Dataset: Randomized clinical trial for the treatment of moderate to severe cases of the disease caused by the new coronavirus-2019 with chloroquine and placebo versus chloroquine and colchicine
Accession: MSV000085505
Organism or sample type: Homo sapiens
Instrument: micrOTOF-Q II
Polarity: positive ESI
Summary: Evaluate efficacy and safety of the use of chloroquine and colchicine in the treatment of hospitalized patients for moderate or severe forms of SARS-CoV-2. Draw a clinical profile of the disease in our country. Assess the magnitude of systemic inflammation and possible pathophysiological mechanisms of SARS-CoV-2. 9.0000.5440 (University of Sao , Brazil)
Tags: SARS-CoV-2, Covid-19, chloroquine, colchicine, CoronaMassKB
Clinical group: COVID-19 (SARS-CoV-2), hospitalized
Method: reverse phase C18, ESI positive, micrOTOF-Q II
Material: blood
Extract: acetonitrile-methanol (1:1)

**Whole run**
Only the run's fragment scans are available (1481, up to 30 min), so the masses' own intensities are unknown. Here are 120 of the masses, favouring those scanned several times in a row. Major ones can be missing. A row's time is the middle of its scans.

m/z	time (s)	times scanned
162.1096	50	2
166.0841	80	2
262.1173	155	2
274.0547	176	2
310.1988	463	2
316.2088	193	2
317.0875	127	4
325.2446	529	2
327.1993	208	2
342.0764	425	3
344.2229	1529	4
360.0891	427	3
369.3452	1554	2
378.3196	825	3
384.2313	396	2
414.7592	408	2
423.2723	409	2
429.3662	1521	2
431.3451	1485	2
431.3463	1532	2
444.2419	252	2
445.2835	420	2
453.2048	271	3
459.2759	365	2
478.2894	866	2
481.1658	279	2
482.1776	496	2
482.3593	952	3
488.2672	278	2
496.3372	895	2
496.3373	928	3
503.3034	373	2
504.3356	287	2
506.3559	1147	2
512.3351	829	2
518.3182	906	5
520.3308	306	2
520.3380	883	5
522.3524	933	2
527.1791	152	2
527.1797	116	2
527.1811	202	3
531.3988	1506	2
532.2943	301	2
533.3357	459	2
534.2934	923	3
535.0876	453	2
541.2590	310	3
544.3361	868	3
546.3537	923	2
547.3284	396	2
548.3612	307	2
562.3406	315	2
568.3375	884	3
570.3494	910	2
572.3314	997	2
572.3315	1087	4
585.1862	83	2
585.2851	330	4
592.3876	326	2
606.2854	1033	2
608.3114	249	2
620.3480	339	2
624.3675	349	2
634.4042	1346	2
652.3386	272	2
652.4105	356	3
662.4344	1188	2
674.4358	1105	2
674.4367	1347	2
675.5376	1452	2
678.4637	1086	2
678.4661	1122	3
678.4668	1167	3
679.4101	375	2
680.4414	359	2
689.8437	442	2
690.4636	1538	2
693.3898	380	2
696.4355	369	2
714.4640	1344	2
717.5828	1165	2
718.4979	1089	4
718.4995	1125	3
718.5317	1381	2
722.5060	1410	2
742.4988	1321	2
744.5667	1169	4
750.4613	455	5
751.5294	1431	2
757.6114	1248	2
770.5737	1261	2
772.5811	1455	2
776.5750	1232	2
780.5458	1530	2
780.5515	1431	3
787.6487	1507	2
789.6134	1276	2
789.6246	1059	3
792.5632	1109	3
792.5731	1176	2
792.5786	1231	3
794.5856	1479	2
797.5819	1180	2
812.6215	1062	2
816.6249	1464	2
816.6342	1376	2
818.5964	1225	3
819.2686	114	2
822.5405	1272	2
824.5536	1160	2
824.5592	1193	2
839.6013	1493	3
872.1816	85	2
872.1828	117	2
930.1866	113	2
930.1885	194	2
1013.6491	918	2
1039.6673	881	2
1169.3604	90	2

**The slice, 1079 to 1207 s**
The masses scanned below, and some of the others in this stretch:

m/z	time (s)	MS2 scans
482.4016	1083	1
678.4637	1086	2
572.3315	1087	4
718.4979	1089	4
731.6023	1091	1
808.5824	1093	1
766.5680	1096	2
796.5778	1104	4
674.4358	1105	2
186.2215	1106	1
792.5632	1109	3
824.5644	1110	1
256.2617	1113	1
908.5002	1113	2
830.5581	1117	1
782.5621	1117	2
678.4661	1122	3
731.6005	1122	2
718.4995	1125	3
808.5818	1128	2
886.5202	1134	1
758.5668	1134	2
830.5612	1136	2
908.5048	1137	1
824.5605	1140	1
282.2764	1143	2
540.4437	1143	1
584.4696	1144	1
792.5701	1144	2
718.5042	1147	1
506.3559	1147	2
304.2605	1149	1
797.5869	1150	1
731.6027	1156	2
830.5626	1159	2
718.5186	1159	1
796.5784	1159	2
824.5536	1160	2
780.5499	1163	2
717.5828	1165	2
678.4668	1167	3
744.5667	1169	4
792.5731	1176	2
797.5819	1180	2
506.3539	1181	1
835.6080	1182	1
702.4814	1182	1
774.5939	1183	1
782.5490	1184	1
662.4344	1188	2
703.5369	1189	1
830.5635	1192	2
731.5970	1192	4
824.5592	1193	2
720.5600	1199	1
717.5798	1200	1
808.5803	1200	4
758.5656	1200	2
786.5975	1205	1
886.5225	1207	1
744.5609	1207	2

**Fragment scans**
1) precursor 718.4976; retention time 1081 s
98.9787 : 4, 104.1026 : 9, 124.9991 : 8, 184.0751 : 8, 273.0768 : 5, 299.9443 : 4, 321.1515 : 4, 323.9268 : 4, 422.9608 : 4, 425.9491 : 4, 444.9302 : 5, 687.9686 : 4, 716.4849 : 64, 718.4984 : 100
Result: Candidate ion formulas, none certain: C38H73NO9P+ 0.28. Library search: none.

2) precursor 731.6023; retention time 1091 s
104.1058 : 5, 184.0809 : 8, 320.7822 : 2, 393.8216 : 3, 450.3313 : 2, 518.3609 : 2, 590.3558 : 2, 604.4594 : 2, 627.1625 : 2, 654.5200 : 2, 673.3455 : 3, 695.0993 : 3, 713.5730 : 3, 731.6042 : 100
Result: Tentative composition C41H84N2O6P+. A better scan would help confirm this.

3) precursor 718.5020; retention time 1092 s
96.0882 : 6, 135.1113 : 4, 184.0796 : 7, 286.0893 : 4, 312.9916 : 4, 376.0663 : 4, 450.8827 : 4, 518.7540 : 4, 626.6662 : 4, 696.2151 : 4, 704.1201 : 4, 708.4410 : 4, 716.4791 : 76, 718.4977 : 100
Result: Low-mass fragments fit 135.1113 C5H15N2O2+. Candidate ion formulas, none certain: C38H73NO9P+ 0.15. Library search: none.

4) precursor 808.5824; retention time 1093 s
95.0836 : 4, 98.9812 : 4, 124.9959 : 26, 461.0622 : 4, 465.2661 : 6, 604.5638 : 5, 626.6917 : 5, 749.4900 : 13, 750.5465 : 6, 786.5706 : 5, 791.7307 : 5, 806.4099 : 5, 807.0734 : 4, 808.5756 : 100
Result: Tentative composition C46H83NO8P+. A better scan would help confirm this.

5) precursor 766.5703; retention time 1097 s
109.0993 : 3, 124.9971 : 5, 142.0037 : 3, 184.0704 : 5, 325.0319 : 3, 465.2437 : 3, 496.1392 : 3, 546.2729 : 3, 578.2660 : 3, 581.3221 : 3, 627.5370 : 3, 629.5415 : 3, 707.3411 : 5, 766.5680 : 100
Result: ether phosphatidylcholine; PC O-36:5; C44H80NO7P; [M+H]+.
Annotated peaks:
- 766.5680: C44H81NO7P+ (precursor)
- 627.5370: C41H71O4+ (C3H10NO3P lost)
- 109.0993: C8H13+

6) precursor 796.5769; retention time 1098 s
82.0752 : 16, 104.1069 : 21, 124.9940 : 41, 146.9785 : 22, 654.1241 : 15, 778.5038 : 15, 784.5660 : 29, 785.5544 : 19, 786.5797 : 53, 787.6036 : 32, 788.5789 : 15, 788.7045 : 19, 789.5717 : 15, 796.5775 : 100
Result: Low-mass fragments fit 104.1069 C5H14NO+. Possible markers: 104.1069 (choline). No formula scored well. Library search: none.

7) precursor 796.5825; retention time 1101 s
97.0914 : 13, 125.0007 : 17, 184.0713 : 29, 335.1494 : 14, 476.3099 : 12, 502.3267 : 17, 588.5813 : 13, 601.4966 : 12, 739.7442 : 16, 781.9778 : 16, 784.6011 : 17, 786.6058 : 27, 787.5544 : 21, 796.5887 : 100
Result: Tentative composition C45H83NO8P+.

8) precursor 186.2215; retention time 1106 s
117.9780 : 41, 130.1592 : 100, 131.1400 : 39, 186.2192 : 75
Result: The ion is C12H28N+.
Annotated peaks:
- 186.2192: C12H28N+ (precursor)
- 130.1592: C8H20N+ (C4H8 lost)

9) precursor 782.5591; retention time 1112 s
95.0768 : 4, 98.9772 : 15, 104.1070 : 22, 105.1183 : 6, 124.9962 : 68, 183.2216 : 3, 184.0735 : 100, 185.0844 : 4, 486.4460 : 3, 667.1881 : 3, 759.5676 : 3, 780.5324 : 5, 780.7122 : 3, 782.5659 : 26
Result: Tentatively the lipid PC O-36:5;O (C44H80NO8P, [M+H]+).
Annotated peaks:
- 782.5659: C44H81NO8P+ (precursor)
- 104.1070: C5H14NO+

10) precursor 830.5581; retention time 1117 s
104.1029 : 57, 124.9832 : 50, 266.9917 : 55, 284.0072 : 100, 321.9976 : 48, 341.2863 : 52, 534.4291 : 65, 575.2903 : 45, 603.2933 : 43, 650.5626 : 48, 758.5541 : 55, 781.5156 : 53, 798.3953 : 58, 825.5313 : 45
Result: Tentative composition C46H82NNaO8P+. Another ion of the same compound would help confirm this.

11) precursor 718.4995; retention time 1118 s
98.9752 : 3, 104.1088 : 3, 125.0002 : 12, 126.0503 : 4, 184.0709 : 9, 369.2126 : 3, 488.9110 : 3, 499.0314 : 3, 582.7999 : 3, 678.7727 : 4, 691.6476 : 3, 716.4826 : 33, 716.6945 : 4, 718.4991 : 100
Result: Tentative composition C38H73NO9P+.

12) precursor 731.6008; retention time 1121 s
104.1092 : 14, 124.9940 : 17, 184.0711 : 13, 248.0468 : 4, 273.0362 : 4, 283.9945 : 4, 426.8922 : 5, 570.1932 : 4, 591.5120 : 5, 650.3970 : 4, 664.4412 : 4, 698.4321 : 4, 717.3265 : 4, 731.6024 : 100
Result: sphingomyelin; SM 36:1;O2; C41H83N2O6P; [M+H]+.
Annotated peaks:
- 731.6024: C41H84N2O6P+ (precursor)
- 591.5120: C34H72O5P+ (C7H12N2O lost)
- 184.0711: C5H15NO4P+

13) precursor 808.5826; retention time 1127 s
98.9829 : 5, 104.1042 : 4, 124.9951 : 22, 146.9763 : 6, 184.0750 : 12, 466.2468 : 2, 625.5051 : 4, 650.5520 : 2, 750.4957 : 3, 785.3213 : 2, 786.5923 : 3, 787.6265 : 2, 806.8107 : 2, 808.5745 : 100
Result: Tentative composition C46H83NO8P+.

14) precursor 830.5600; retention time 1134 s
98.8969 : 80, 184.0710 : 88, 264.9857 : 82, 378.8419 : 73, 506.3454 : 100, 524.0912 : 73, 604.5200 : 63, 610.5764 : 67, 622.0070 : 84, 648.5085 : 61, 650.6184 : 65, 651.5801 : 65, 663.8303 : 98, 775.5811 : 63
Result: Tentative composition C46H82NNaO8P+. Another ion of the same compound would help confirm this.

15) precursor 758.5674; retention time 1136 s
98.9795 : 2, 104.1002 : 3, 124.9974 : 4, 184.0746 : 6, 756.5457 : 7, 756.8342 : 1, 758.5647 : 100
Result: PC 34:2, C42H80NO8P, [M+H]+; phosphatidylcholine by its class-specific fragments.
Annotated peaks:
- 758.5647: C42H81NO8P+ (precursor)
- 184.0746: C12H10NO+

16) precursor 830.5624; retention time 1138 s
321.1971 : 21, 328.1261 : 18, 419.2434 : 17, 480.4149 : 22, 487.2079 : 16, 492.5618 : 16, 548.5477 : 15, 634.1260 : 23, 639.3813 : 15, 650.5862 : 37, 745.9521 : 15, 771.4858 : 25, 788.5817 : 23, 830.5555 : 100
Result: Tentative composition C46H82NNaO8P+. Another ion of the same compound would help confirm this.

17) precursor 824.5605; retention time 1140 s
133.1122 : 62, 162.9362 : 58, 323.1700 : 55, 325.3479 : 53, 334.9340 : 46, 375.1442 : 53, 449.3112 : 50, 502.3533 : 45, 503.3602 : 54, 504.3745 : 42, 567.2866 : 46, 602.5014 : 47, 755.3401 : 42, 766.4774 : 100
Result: Tentative composition C44H84KNO8P+. Another ion of the same compound would help confirm this.

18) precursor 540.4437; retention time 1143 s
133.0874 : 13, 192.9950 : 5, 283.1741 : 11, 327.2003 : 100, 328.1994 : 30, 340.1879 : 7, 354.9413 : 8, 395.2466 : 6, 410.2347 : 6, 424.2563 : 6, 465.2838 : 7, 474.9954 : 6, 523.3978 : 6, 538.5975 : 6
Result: Tentatively CCCCCCCCCCCCCCOCCOCCOCCOCCOCCOCCOCCO or a related isomer (C28H58O8, [M+NH4]+).
Annotated peaks:
- 327.2003: C14H31O8+
- 283.1741: C12H27O7+

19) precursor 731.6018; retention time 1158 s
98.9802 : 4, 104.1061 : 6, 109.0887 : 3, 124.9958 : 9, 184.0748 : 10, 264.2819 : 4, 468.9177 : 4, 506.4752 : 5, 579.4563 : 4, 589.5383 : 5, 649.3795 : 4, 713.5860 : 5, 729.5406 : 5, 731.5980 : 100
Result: sphingomyelin; SM 36:1;O2; C41H83N2O6P; [M+H]+. Sum composition; the individual chains are not resolved.
Annotated peaks:
- 731.5980: C41H84N2O6P+ (precursor)
- 713.5860: C41H82N2O5P+ (H2O lost)
- 184.0748: C12H10NO+
- 104.1061: C5H14NO+

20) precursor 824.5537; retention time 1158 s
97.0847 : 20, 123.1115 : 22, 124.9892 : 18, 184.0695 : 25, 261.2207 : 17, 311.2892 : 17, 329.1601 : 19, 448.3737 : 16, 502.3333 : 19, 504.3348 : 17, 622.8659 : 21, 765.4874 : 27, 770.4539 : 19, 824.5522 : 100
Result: Tentative composition C44H84KNO8P+. Another ion of the same compound would help confirm this.

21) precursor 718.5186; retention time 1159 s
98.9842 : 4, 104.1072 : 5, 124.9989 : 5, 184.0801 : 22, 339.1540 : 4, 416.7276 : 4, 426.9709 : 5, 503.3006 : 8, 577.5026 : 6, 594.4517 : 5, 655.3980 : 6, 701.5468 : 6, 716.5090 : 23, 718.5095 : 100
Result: Losses from the precursor: C2H8NO4P to 577.5026. Low-mass fragments fit 104.1072 C5H14NO+. Possible markers: 104.1072 (choline). No formula scored well. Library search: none.

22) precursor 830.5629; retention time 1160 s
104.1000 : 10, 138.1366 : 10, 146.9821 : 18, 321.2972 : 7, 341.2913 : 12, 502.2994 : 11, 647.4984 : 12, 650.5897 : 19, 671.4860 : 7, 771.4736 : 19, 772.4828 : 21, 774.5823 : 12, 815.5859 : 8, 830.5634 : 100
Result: Tentative composition C46H82NNaO8P+. Another ion of the same compound would help confirm this.

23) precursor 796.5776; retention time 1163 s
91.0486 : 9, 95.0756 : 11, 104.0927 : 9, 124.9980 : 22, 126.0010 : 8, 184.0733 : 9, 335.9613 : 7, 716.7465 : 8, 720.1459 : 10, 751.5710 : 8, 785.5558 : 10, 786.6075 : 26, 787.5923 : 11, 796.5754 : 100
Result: Tentative composition C45H83NO8P+.

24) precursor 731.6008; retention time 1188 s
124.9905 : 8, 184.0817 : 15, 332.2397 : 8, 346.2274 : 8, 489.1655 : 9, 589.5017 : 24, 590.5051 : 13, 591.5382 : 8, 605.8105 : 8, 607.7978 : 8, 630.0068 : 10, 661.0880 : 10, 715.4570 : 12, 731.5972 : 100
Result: Candidate ion formulas, none certain: C41H84N2O6P+ 0.13. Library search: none.

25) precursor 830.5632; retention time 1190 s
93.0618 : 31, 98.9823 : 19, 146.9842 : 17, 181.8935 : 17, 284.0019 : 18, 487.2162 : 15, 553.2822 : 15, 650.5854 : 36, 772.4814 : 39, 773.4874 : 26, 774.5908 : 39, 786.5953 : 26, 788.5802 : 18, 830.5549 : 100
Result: The ion is C46H82NNaO8P+. Another ion of the same compound would help confirm this.

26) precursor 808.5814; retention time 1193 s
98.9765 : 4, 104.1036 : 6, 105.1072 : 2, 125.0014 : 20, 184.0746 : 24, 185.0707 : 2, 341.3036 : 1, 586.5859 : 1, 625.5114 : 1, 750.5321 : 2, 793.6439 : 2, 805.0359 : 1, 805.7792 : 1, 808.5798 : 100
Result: phosphatidylcholine; PC 38:5; C46H82NO8P; [M+H]+. Sum composition; the individual chains are not resolved.

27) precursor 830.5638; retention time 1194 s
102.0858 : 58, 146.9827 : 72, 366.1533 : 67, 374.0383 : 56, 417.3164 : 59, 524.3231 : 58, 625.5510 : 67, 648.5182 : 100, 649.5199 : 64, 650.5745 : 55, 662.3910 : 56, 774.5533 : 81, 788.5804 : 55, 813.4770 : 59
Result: Tentative composition C46H82NNaO8P+. Another ion of the same compound would help confirm this.

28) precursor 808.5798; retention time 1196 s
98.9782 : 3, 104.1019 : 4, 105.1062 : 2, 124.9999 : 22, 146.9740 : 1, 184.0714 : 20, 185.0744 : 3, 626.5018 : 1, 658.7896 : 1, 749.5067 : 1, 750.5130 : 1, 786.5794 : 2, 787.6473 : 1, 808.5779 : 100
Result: Likely the lipid PC 38:5 (C46H82NO8P, [M+H]+).
Annotated peaks:
- 808.5779: C46H83NO8P+ (precursor)
- 749.5067: C43H74O8P+ (C3H9N lost)
- 184.0714: C5H15NO4P+
- 124.9999: C2H6O4P+

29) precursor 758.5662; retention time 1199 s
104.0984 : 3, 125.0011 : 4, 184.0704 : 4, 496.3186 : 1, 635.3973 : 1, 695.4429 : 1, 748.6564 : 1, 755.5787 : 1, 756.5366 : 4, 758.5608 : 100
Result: Level 3: PC 34:2 | C42H80NO8P | [M+H]+. Sum composition; the individual chains are not resolved.

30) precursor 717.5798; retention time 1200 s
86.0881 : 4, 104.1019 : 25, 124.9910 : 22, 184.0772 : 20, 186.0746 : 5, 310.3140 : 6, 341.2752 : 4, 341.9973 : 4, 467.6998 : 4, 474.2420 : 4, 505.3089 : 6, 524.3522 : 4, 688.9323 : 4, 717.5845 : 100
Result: Tentative composition C40H82N2O6P+. A better scan would help confirm this.

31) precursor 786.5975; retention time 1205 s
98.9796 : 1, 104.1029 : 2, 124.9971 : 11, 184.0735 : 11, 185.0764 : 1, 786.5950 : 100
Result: Lipid: PC 36:2 (C44H84NO8P, [M+H]+).

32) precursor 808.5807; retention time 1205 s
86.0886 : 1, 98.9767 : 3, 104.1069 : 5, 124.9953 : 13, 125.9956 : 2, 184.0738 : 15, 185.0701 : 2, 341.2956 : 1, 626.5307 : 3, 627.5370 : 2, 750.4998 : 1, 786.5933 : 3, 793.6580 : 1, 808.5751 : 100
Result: The ion is C44H84NNaO8P+. Another ion of the same compound would help confirm this.
Annotated peaks:
- 808.5751: C44H84NNaO8P+ (precursor)
- 750.4998: C40H74NNaO8P+ (C4H10 lost)
- 104.1069: C5H14NO+

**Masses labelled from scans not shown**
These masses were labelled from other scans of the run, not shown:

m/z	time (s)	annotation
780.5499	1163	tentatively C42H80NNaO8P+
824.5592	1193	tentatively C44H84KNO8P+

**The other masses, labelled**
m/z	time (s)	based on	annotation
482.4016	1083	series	likely a PEG-type polymer or detergent, in a series with steps of C2H4O
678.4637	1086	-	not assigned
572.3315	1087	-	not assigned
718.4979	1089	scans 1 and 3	not assigned
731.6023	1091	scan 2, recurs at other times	tentatively C41H84N2O6P+ (perhaps background, or a peak's tail)
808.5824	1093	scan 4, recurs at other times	tentatively C46H83NO8P+ (perhaps background, or a peak's tail)
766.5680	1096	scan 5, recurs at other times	PC O-36:5, C44H80NO7P [M+H]+ (perhaps background, or a peak's tail)
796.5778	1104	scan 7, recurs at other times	tentatively C45H83NO8P+ (perhaps background, or a peak's tail)
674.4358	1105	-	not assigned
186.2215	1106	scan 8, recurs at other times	C12H28N+ (perhaps background, or a peak's tail)
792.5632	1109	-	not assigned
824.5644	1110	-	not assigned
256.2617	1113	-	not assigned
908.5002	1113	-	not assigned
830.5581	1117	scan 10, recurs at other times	tentatively C46H82NNaO8P+ (perhaps background, or a peak's tail)
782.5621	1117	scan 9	tentatively PC O-36:5;O, C44H80NO8P [M+H]+
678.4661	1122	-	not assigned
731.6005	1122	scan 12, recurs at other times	SM 36:1;O2, C41H83N2O6P [M+H]+ (perhaps background, or a peak's tail)
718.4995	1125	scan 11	tentatively C38H73NO9P+
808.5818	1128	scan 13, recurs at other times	tentatively C46H83NO8P+ (perhaps background, or a peak's tail)
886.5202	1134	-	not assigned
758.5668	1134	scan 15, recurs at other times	PC 34:2, C42H80NO8P [M+H]+ (perhaps background, or a peak's tail)
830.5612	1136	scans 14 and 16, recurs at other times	tentatively C46H82NNaO8P+ (perhaps background, or a peak's tail)
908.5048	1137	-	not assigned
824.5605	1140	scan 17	tentatively C44H84KNO8P+
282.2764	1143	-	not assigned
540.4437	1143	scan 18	tentatively CCCCCCCCCCCCCCOCCOCCOCCOCCOCCOCCOCCO or an isomer, C28H58O8 [M+NH4]+, usually a lab contaminant
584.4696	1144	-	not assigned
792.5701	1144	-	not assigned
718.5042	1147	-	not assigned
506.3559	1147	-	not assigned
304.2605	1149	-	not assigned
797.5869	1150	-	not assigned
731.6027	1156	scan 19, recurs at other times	SM 36:1;O2, C41H83N2O6P [M+H]+ (perhaps background, or a peak's tail)
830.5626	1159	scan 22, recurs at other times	tentatively C46H82NNaO8P+ (perhaps background, or a peak's tail)
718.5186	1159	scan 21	not assigned
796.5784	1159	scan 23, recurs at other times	tentatively C45H83NO8P+ (perhaps background, or a peak's tail)
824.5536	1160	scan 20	tentatively C44H84KNO8P+
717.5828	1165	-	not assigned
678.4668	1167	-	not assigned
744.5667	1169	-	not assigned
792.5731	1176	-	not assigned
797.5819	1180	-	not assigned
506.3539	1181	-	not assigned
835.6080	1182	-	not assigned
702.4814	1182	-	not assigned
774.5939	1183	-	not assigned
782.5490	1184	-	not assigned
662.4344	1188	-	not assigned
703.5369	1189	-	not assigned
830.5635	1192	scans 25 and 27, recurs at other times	probably C46H82NNaO8P+ (perhaps background, or a peak's tail)
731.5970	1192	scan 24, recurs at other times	not assigned (perhaps background, or a peak's tail)
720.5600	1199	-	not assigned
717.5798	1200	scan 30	tentatively C40H82N2O6P+
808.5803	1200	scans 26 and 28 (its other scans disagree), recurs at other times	PC 38:5, C46H82NO8P [M+H]+ (perhaps background, or a peak's tail)
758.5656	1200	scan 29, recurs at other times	PC 34:2, C42H80NO8P [M+H]+ (perhaps background, or a peak's tail)
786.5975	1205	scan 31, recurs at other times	PC 36:2, C44H84NO8P [M+H]+ (perhaps background, or a peak's tail)
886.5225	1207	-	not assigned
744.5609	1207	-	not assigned